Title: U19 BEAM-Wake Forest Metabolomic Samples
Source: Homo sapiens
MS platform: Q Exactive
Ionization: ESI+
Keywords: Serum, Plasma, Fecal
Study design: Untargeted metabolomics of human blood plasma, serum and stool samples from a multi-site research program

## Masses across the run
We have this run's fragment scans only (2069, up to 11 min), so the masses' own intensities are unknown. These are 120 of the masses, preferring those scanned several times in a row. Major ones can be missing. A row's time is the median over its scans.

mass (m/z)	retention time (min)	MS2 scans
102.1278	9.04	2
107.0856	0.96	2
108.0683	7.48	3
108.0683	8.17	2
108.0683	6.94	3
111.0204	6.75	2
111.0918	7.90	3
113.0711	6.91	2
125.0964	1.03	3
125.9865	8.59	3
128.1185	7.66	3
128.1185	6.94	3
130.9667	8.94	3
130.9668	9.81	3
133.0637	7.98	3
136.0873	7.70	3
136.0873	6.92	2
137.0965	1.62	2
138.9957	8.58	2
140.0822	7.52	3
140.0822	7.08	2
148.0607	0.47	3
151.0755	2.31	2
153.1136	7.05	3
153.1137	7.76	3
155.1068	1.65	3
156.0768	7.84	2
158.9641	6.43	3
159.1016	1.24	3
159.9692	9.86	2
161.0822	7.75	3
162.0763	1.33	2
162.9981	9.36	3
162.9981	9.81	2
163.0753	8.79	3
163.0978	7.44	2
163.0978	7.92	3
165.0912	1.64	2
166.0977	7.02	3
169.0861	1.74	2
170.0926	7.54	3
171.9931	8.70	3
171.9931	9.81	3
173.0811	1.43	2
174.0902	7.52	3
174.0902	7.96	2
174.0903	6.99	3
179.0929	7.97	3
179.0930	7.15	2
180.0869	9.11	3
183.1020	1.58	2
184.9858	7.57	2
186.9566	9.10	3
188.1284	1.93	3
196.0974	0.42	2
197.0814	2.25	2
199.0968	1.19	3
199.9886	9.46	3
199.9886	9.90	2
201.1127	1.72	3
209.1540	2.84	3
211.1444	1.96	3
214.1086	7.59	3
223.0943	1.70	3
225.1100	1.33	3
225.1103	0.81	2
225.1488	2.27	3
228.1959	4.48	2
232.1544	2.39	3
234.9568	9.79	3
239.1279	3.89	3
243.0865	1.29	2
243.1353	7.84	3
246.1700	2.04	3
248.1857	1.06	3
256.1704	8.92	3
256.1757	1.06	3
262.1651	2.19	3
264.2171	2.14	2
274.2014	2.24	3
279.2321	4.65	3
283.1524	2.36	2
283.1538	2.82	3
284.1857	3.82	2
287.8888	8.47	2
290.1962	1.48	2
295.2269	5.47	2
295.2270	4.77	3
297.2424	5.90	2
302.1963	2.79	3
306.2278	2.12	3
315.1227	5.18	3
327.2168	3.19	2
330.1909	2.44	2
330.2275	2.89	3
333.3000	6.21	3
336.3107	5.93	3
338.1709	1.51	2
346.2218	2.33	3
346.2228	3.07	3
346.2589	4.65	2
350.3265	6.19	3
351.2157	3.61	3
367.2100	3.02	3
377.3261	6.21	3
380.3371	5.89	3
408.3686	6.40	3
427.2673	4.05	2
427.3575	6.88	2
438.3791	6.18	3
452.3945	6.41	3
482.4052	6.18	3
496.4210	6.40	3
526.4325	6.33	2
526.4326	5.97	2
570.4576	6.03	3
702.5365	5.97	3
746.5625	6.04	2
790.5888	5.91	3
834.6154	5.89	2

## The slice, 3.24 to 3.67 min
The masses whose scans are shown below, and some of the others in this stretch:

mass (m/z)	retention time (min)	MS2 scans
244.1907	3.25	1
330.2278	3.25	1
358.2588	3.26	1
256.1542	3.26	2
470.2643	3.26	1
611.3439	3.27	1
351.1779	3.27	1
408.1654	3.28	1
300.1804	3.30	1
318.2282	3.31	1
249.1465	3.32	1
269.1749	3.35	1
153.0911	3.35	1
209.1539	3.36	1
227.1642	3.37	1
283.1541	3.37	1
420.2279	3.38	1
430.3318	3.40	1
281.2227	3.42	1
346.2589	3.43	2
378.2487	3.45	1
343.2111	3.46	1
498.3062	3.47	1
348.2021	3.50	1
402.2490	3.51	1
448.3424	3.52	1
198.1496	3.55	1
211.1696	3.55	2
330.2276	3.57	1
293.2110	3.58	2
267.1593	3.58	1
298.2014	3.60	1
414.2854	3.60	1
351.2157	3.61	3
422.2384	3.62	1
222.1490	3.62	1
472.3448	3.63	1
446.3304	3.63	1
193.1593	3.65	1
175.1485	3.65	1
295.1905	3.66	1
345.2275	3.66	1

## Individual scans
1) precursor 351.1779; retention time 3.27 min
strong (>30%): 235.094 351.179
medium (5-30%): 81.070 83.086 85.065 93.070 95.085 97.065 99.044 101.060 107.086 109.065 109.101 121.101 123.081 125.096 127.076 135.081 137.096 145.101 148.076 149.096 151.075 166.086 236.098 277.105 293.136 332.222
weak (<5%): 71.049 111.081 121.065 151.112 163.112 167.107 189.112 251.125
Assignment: Ion C17H28NaO6+, likely [M+Na]+ of C17H28O6; structure open. A better scan would help confirm this.
Assigned peaks:
  71.049 = C4H7O+
  81.070 = C6H9+
  83.086 = C6H11+
  85.065 = C5H9O+
  93.070 = C7H9+
  95.085 = C7H11+
  97.065 = C6H9O+
  99.044 = C5H7O2+
  101.060 = C5H9O2+
  107.086 = C8H11+
  109.065 = C7H9O+
  109.101 = C8H13+
  111.081 = C7H11O+
  121.065 = C8H9O+
  121.101 = C9H13+
  123.081 = C8H11O+
  125.096 = C8H13O+
  127.076 = C7H11O2+
  135.081 = C9H11O+
  137.096 = C9H13O+
  145.101 = C11H13+
  149.096 = C10H13O+
  151.075 = C9H11O2+
  151.112 = C10H15O+
  163.112 = C11H15O+
  167.107 = C10H15O2+
  189.112 = C9H17O4+
  235.094 = C11H16NaO4+
  251.125 = C12H20NaO4+
  277.105 = C13H18NaO5+ (C4H10O lost)
  293.136 = C14H22NaO5+ (C3H6O lost)
  351.179 = C17H28NaO6+ precursor

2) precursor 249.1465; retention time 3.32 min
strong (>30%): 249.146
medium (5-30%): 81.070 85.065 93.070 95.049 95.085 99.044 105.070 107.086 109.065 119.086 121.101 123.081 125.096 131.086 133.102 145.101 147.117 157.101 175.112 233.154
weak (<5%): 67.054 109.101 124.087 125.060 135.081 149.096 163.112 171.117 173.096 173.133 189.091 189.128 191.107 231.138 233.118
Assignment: Ion C13H22NaO3+, likely [M+Na]+ of C13H22O3; structure open. Another ion of the same compound would help confirm this.
Assigned peaks:
  67.054 = C5H7+
  81.070 = C6H9+
  85.065 = C5H9O+
  93.070 = C7H9+
  95.049 = C6H7O+
  95.085 = C7H11+
  99.044 = C5H7O2+
  105.070 = C8H9+
  107.086 = C8H11+
  109.065 = C7H9O+
  109.101 = C8H13+
  119.086 = C9H11+
  121.101 = C9H13+
  123.081 = C8H11O+
  125.060 = C7H9O2+
  125.096 = C8H13O+
  131.086 = C10H11+
  133.102 = C10H13+
  135.081 = C9H11O+
  145.101 = C11H13+
  147.117 = C11H15+
  149.096 = C10H13O+
  157.101 = C12H13+
  163.112 = C11H15O+
  171.117 = C13H15+
  173.133 = C13H17+
  175.112 = C12H15O+
  189.128 = C13H17O+
  249.146 = C13H22NaO3+ precursor

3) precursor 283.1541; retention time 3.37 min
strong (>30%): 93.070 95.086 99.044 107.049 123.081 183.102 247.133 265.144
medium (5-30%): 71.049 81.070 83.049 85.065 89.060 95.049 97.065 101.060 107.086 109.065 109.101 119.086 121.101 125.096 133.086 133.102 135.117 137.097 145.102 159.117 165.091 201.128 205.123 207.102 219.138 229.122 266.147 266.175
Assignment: The ion is C15H23O5+. A better scan would help confirm this.
Assigned peaks:
  71.049 = C4H7O+
  81.070 = C6H9+
  83.049 = C5H7O+
  85.065 = C5H9O+
  89.060 = C4H9O2+
  93.070 = C7H9+
  95.049 = C6H7O+
  95.086 = C7H11+
  97.065 = C6H9O+
  99.044 = C5H7O2+
  101.060 = C5H9O2+
  107.049 = C7H7O+
  107.086 = C8H11+
  109.065 = C7H9O+
  109.101 = C8H13+
  119.086 = C9H11+
  121.101 = C9H13+
  123.081 = C8H11O+
  125.096 = C8H13O+
  133.086 = C6H13O3+
  133.102 = C10H13+
  135.117 = C10H15+
  137.097 = C9H13O+
  145.102 = C11H13+
  159.117 = C12H15+
  165.091 = C10H13O2+
  183.102 = C10H15O3+
  201.128 = C14H17O+
  205.123 = C13H17O2+ (C2H6O3 lost)
  207.102 = C12H15O3+ (C3H8O2 lost)
  219.138 = C14H19O2+ (CH2O2 + H2O lost)
  229.122 = C15H17O2+ (3 H2O lost)
  247.133 = C15H19O3+ (2 H2O lost)
  265.144 = C15H21O4+ (H2O lost)

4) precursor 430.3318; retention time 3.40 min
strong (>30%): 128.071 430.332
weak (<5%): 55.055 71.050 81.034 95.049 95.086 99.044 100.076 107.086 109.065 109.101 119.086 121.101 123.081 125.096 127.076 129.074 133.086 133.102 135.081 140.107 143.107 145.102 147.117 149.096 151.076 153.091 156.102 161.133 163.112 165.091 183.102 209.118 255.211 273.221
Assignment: The ion is C27H44NO3+.
Assigned peaks:
  55.055 = C4H7+
  71.050 = C4H7O+
  81.034 = C5H5O+
  95.049 = C6H7O+
  95.086 = C7H11+
  99.044 = C5H7O2+
  100.076 = C5H10NO+
  107.086 = C8H11+
  109.065 = C7H9O+
  109.101 = C8H13+
  119.086 = C9H11+
  121.101 = C9H13+
  123.081 = C8H11O+
  125.096 = C8H13O+
  127.076 = C7H11O2+
  128.071 = C6H10NO2+
  133.102 = C10H13+
  135.081 = C9H11O+
  140.107 = C8H14NO+
  143.107 = C8H15O2+
  147.117 = C11H15+
  149.096 = C10H13O+
  151.076 = C9H11O2+
  153.091 = C9H13O2+
  156.102 = C8H14NO2+
  161.133 = C12H17+
  163.112 = C11H15O+
  165.091 = C10H13O2+
  183.102 = C10H15O3+
  209.118 = C12H17O3+
  255.211 = C19H27+
  273.221 = C19H29O+
  430.332 = C27H44NO3+ precursor

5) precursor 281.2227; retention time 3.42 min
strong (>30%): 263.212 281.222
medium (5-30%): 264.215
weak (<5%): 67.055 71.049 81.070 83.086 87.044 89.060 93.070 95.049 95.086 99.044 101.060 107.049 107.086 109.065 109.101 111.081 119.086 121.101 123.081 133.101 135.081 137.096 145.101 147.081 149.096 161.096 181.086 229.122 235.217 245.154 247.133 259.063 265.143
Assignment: Ion C16H29N2O2+, likely [M+H]+ of C16H28N2O2; structure open.
Assigned peaks:
  81.070 = C6H9+
  95.086 = C7H11+
  99.044 = C5H7O2+
  107.049 = C7H7O+
  109.101 = C8H13+
  135.081 = C9H11O+
  235.217 = C15H27N2+ (CH2O2 lost)
  263.212 = C16H27N2O+ (H2O lost)
  281.222 = C16H29N2O2+ precursor

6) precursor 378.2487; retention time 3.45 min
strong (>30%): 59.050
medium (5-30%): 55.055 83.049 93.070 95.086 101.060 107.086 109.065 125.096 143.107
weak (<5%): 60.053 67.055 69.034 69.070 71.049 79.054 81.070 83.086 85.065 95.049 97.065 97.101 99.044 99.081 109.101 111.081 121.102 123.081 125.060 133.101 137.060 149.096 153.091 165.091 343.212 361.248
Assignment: Ion C18H36NO7+, likely [M+NH4]+ of C18H32O7; structure open.
Assigned peaks:
  55.055 = C4H7+
  59.050 = C3H7O+
  71.049 = C4H7O+
  81.070 = C6H9+
  83.049 = C5H7O+
  85.065 = C5H9O+
  93.070 = C7H9+
  95.086 = C7H11+
  99.044 = C5H7O2+
  101.060 = C5H9O2+
  107.086 = C8H11+
  109.065 = C7H9O+
  109.101 = C8H13+
  111.081 = C7H11O+
  123.081 = C8H11O+
  125.096 = C8H13O+
  143.107 = C8H15O2+

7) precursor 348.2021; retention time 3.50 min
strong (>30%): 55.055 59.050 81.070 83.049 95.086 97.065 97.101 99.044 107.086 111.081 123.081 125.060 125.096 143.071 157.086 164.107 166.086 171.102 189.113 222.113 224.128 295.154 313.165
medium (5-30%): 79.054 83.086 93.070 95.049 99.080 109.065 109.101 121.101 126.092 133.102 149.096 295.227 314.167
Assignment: The ion is C16H30NO7+.
Assigned peaks:
  55.055 = C4H7+
  59.050 = C3H7O+
  79.054 = C6H7+
  81.070 = C6H9+
  83.049 = C5H7O+
  83.086 = C6H11+
  93.070 = C7H9+
  95.049 = C6H7O+
  95.086 = C7H11+
  97.065 = C6H9O+
  97.101 = C7H13+
  99.044 = C5H7O2+
  99.080 = C6H11O+
  107.086 = C8H11+
  109.065 = C7H9O+
  109.101 = C8H13+
  111.081 = C7H11O+
  121.101 = C9H13+
  123.081 = C8H11O+
  125.060 = C7H9O2+
  125.096 = C8H13O+
  133.102 = C10H13+
  143.071 = C7H11O3+
  149.096 = C10H13O+
  157.086 = C8H13O3+
  164.107 = C10H14NO+
  166.086 = C9H12NO2+
  171.102 = C9H15O3+
  189.113 = C9H17O4+
  295.154 = C16H23O5+ (2 H2O + NH3 lost)
  313.165 = C16H25O6+ (H2O + NH3 lost)

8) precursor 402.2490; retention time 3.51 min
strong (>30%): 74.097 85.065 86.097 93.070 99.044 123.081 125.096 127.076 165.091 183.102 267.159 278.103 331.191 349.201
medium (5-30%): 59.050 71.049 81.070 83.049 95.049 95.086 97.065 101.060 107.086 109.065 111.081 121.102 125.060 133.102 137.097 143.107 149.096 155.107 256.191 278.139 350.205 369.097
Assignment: The ion is C20H36NO7+.
Assigned peaks:
  59.050 = C3H7O+
  71.049 = C4H7O+
  81.070 = C6H9+
  83.049 = C5H7O+
  85.065 = C5H9O+
  93.070 = C7H9+
  95.049 = C6H7O+
  95.086 = C7H11+
  97.065 = C6H9O+
  99.044 = C5H7O2+
  101.060 = C5H9O2+
  107.086 = C8H11+
  109.065 = C7H9O+
  111.081 = C7H11O+
  121.102 = C9H13+
  123.081 = C8H11O+
  125.060 = C7H9O2+
  125.096 = C8H13O+
  127.076 = C7H11O2+
  133.102 = C10H13+
  137.097 = C9H13O+
  143.107 = C8H15O2+
  149.096 = C10H13O+
  155.107 = C9H15O2+
  165.091 = C10H13O2+
  183.102 = C10H15O3+
  256.191 = C14H26NO3+
  267.159 = C15H23O4+
  331.191 = C20H27O4+
  349.201 = C20H29O5+ (2 H2O + NH3 lost)

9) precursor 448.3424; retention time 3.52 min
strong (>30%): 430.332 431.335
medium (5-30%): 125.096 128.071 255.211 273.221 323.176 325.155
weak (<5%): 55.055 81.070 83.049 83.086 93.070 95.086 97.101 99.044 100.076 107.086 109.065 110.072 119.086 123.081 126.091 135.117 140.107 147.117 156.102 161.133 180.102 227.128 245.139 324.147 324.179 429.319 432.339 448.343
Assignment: The ion is C27H46NO4+.
Assigned peaks:
  83.086 = C6H11+
  100.076 = C5H10NO+
  125.096 = C8H13O+
  128.071 = C6H10NO2+
  161.133 = C12H17+
  255.211 = C19H27+
  273.221 = C19H29O+
  430.332 = C27H44NO3+ (H2O lost)
  448.343 = C27H46NO4+ precursor

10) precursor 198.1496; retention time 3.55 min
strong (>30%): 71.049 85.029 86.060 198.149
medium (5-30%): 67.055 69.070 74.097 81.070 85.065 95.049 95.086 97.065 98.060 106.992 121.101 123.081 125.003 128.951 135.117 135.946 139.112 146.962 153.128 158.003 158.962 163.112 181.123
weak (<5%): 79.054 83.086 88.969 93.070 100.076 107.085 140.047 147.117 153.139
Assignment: The ion is C11H20NO2+.
Assigned peaks:
  67.055 = C5H7+
  69.070 = C5H9+
  71.049 = C4H7O+
  74.097 = C4H12N+
  79.054 = C6H7+
  81.070 = C6H9+
  83.086 = C6H11+
  85.029 = C4H5O2+
  85.065 = C5H9O+
  86.060 = C4H8NO+
  93.070 = C7H9+
  95.049 = C6H7O+
  95.086 = C7H11+
  97.065 = C6H9O+
  98.060 = C5H8NO+
  100.076 = C5H10NO+ (C6H10O lost)
  107.085 = C8H11+ (C3H9NO2 lost)
  121.101 = C9H13+ (C2H7NO2 lost)
  123.081 = C8H11O+ (C3H9NO lost)
  135.117 = C10H15+ (CH5NO2 lost)
  139.112 = C9H15O+ (C2H5NO lost)
  153.128 = C10H17O+ (CH3NO lost)
  163.112 = C11H15O+ (H2O + NH3 lost)
  181.123 = C11H17O2+ (NH3 lost)
  198.149 = C11H20NO2+ precursor

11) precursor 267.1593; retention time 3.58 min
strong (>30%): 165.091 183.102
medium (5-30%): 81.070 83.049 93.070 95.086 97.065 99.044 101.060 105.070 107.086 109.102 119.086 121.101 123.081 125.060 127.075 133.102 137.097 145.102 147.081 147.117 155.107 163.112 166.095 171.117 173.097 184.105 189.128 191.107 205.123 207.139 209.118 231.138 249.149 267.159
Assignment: The ion is C15H23O4+.
Assigned peaks:
  81.070 = C6H9+
  83.049 = C5H7O+
  93.070 = C7H9+
  95.086 = C7H11+
  97.065 = C6H9O+
  99.044 = C5H7O2+
  101.060 = C5H9O2+
  105.070 = C8H9+
  107.086 = C8H11+
  109.102 = C8H13+
  119.086 = C9H11+
  121.101 = C9H13+
  123.081 = C8H11O+
  125.060 = C7H9O2+
  127.075 = C7H11O2+
  133.102 = C10H13+
  137.097 = C9H13O+
  145.102 = C11H13+
  147.081 = C10H11O+
  147.117 = C11H15+
  155.107 = C9H15O2+
  163.112 = C11H15O+
  165.091 = C10H13O2+
  171.117 = C13H15+
  173.097 = C12H13O+
  183.102 = C10H15O3+ (C5H8O lost)
  189.128 = C13H17O+ (C2H6O3 lost)
  191.107 = C12H15O2+ (C3H8O2 lost)
  205.123 = C13H17O2+ (C2H6O2 lost)
  207.139 = C13H19O2+ (C2H4O2 lost)
  209.118 = C12H17O3+ (C3H6O lost)
  231.138 = C15H19O2+ (2 H2O lost)
  249.149 = C15H21O3+ (H2O lost)
  267.159 = C15H23O4+ precursor

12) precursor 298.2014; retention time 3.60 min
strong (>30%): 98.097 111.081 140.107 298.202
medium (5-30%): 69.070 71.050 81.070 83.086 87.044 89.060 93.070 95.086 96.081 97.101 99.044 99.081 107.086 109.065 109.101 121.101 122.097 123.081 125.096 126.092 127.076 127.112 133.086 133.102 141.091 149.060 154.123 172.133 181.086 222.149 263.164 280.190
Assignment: The ion is C16H28NO4+.
Assigned peaks:
  69.070 = C5H9+
  71.050 = C4H7O+
  81.070 = C6H9+
  83.086 = C6H11+
  87.044 = C4H7O2+
  93.070 = C7H9+
  95.086 = C7H11+
  97.101 = C7H13+
  99.044 = C5H7O2+
  99.081 = C6H11O+
  107.086 = C8H11+
  109.065 = C7H9O+
  109.101 = C8H13+
  111.081 = C7H11O+
  121.101 = C9H13+
  123.081 = C8H11O+
  125.096 = C8H13O+
  127.076 = C7H11O2+
  127.112 = C8H15O+
  133.102 = C10H13+
  141.091 = C8H13O2+
  149.060 = C9H9O2+
  154.123 = C9H16NO+
  172.133 = C9H18NO2+
  181.086 = C10H13O3+
  222.149 = C13H20NO2+ (C3H8O2 lost)
  263.164 = C16H23O3+ (H2O + NH3 lost)
  298.202 = C16H28NO4+ precursor

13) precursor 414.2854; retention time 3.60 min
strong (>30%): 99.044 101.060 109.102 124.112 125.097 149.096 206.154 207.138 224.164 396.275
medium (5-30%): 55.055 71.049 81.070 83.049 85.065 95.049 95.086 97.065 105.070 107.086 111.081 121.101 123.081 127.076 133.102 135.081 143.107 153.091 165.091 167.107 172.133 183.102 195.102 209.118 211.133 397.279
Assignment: Ion C22H40NO6+, likely [M+H]+ of C22H39NO6; structure open.
Structure candidates for C22H39NO6 [M+H]+, most likely first:
  7% CCC1OC(=O)C(C)C(=O)C(C)CC(C)(OC)CC(C)C(=N)C(C)C(O)C1(C)O
  7% CCC1OC(=O)C(C)C(=O)CC(C)C(C)(OC)CC(C)C(=N)C(C)C(O)C1(C)O
  86% other
Assigned peaks:
  55.055 = C4H7+
  71.049 = C4H7O+
  81.070 = C6H9+
  83.049 = C5H7O+
  85.065 = C5H9O+
  95.049 = C6H7O+
  95.086 = C7H11+
  97.065 = C6H9O+
  99.044 = C5H7O2+
  101.060 = C5H9O2+
  105.070 = C8H9+
  107.086 = C8H11+
  109.102 = C8H13+
  111.081 = C7H11O+
  121.101 = C9H13+
  123.081 = C8H11O+
  124.112 = C8H14N+
  125.097 = C8H13O+
  127.076 = C7H11O2+
  133.102 = C10H13+
  135.081 = C9H11O+
  143.107 = C8H15O2+
  149.096 = C10H13O+
  153.091 = C9H13O2+
  165.091 = C10H13O2+
  167.107 = C10H15O2+
  172.133 = C9H18NO2+
  183.102 = C10H15O3+
  195.102 = C11H15O3+
  206.154 = C13H20NO+
  207.138 = C13H19O2+
  209.118 = C12H17O3+
  211.133 = C12H19O3+
  224.164 = C13H22NO2+
  396.275 = C22H38NO5+ (H2O lost)

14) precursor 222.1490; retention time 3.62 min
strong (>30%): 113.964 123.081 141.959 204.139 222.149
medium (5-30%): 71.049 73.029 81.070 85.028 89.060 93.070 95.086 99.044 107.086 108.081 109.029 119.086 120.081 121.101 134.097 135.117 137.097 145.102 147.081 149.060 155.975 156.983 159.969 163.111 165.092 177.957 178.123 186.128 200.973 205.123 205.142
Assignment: The ion is C13H20NO2+.
Assigned peaks:
  71.049 = C4H7O+
  73.029 = C3H5O2+
  81.070 = C6H9+
  85.028 = C4H5O2+
  93.070 = C7H9+
  95.086 = C7H11+
  99.044 = C5H7O2+
  107.086 = C8H11+
  108.081 = C7H10N+
  109.029 = C6H5O2+
  119.086 = C9H11+
  120.081 = C8H10N+
  121.101 = C9H13+
  123.081 = C8H11O+ (C5H9NO lost)
  134.097 = C9H12N+ (C4H8O2 lost)
  135.117 = C10H15+ (C3H5NO2 lost)
  137.097 = C9H13O+ (C4H7NO lost)
  145.102 = C11H13+ (C2H7NO2 lost)
  147.081 = C10H11O+ (C3H9NO lost)
  149.060 = C9H9O2+ (C4H11N lost)
  163.111 = C11H15O+ (C2H5NO lost)
  165.092 = C10H13O2+ (C3H7N lost)
  178.123 = C11H16NO+ (C2H4O lost)
  186.128 = C13H16N+ (2 H2O lost)
  204.139 = C13H18NO+ (H2O lost)
  205.123 = C13H17O2+ (NH3 lost)
  222.149 = C13H20NO2+ precursor

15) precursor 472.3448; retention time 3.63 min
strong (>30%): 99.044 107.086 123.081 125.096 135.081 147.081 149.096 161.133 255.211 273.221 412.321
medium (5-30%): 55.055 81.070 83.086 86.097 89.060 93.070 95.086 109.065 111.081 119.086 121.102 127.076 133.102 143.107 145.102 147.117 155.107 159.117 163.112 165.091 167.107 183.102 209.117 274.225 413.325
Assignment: Small ions: 163.112 C11H15O+, 161.133 C12H17+, 159.117 C12H15+, 155.107 C9H15O2+, 149.096 C10H13O+, 147.117 C11H15+, 145.102 C11H13+, 143.107 C8H15O2+, 135.081 C9H11O+, 133.102 C10H13+, 127.076 C7H11O2+, 125.096 C8H13O+, 123.081 C8H11O+, 121.102 C9H13+, 119.086 C9H11+, 111.081 C7H11O+, 109.065 C7H9O+, 107.086 C8H11+, 99.044 C5H7O2+, 95.086 C7H11+, 93.070 C7H9+, 89.060 C4H9O2+, 86.097 C5H12N+, 83.086 C6H11+, 81.070 C6H9+, 55.055 C4H7+. Possible markers: 89.060 (polyethylene glycol unit), 86.097 (leucine or isoleucine immonium). No confident formula. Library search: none.

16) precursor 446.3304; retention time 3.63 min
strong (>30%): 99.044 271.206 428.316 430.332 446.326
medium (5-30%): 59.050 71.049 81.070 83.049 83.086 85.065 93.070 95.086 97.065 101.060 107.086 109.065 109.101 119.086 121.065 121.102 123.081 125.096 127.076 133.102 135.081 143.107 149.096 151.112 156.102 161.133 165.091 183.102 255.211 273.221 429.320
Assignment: Small ions: 161.133 C12H17+, 156.102 C8H14NO2+, 151.112 C10H15O+, 149.096 C10H13O+, 143.107 C8H15O2+, 135.081 C9H11O+, 133.102 C10H13+, 127.076 C7H11O2+, 125.096 C8H13O+, 123.081 C8H11O+, 121.102 C9H13+, 121.065 C8H9O+, 119.086 C9H11+, 109.101 C8H13+, 109.065 C7H9O+, 107.086 C8H11+, 101.060 C5H9O2+, 99.044 C5H7O2+, 97.065 C6H9O+, 95.086 C7H11+, 93.070 C7H9+, 85.065 C5H9O+, 83.086 C6H11+, 83.049 C5H7O+, 81.070 C6H9+, 71.049 C4H7O+, 59.050 C3H7O+. No confident formula. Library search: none.

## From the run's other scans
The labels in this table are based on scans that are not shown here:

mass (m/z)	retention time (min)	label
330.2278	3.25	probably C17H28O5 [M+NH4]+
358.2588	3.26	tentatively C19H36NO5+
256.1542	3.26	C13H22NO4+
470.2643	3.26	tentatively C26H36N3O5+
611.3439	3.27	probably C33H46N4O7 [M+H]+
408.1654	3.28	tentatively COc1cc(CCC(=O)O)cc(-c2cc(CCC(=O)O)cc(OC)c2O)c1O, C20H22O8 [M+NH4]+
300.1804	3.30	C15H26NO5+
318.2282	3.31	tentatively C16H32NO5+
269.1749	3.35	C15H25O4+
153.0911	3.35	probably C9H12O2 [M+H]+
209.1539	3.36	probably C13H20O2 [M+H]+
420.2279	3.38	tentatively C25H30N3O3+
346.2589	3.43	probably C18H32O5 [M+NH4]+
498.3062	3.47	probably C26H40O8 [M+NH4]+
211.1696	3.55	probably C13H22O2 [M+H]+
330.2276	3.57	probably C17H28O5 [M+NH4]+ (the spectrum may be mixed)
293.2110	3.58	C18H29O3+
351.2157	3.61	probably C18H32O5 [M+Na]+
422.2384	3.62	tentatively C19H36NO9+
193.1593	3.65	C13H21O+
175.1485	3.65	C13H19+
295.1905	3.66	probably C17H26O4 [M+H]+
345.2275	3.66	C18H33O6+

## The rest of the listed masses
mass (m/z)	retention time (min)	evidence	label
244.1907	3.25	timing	probably [M+NH4]+ of the molecule that gives 249.1465 (C13H22O3)
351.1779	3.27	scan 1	probably C17H28O6 [M+Na]+
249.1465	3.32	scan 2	probably C13H22O3 [M+Na]+
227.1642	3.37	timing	probably [M+H]+ of the molecule that gives 249.1465 (C13H22O3)
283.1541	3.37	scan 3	probably C15H23O5+
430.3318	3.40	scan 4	C27H44NO3+
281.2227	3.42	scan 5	probably C16H28N2O2 [M+H]+
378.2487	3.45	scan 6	probably C18H32O7 [M+NH4]+
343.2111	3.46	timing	probably [M+H-H2O]+ of the molecule that gives 378.2487 (C18H32O7)
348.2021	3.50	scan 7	C16H30NO7+
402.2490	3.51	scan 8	C20H36NO7+
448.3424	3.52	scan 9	C27H46NO4+
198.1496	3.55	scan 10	C11H20NO2+
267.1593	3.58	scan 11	C15H23O4+
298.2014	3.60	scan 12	C16H28NO4+
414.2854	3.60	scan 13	probably C22H39NO6 [M+H]+
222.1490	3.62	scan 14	C13H20NO2+
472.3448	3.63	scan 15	unknown
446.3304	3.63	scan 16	unknown

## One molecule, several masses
- At 3.32 min, 3 masses probably come from one molecule, C13H22O3: 249.1465 [M+Na]+, 227.1642 [M+H]+ and 244.1907 [M+NH4]+.
- At 3.45 min, 2 masses probably come from one molecule, C18H32O7: 378.2487 [M+NH4]+ and 343.2111 [M+H-H2O]+.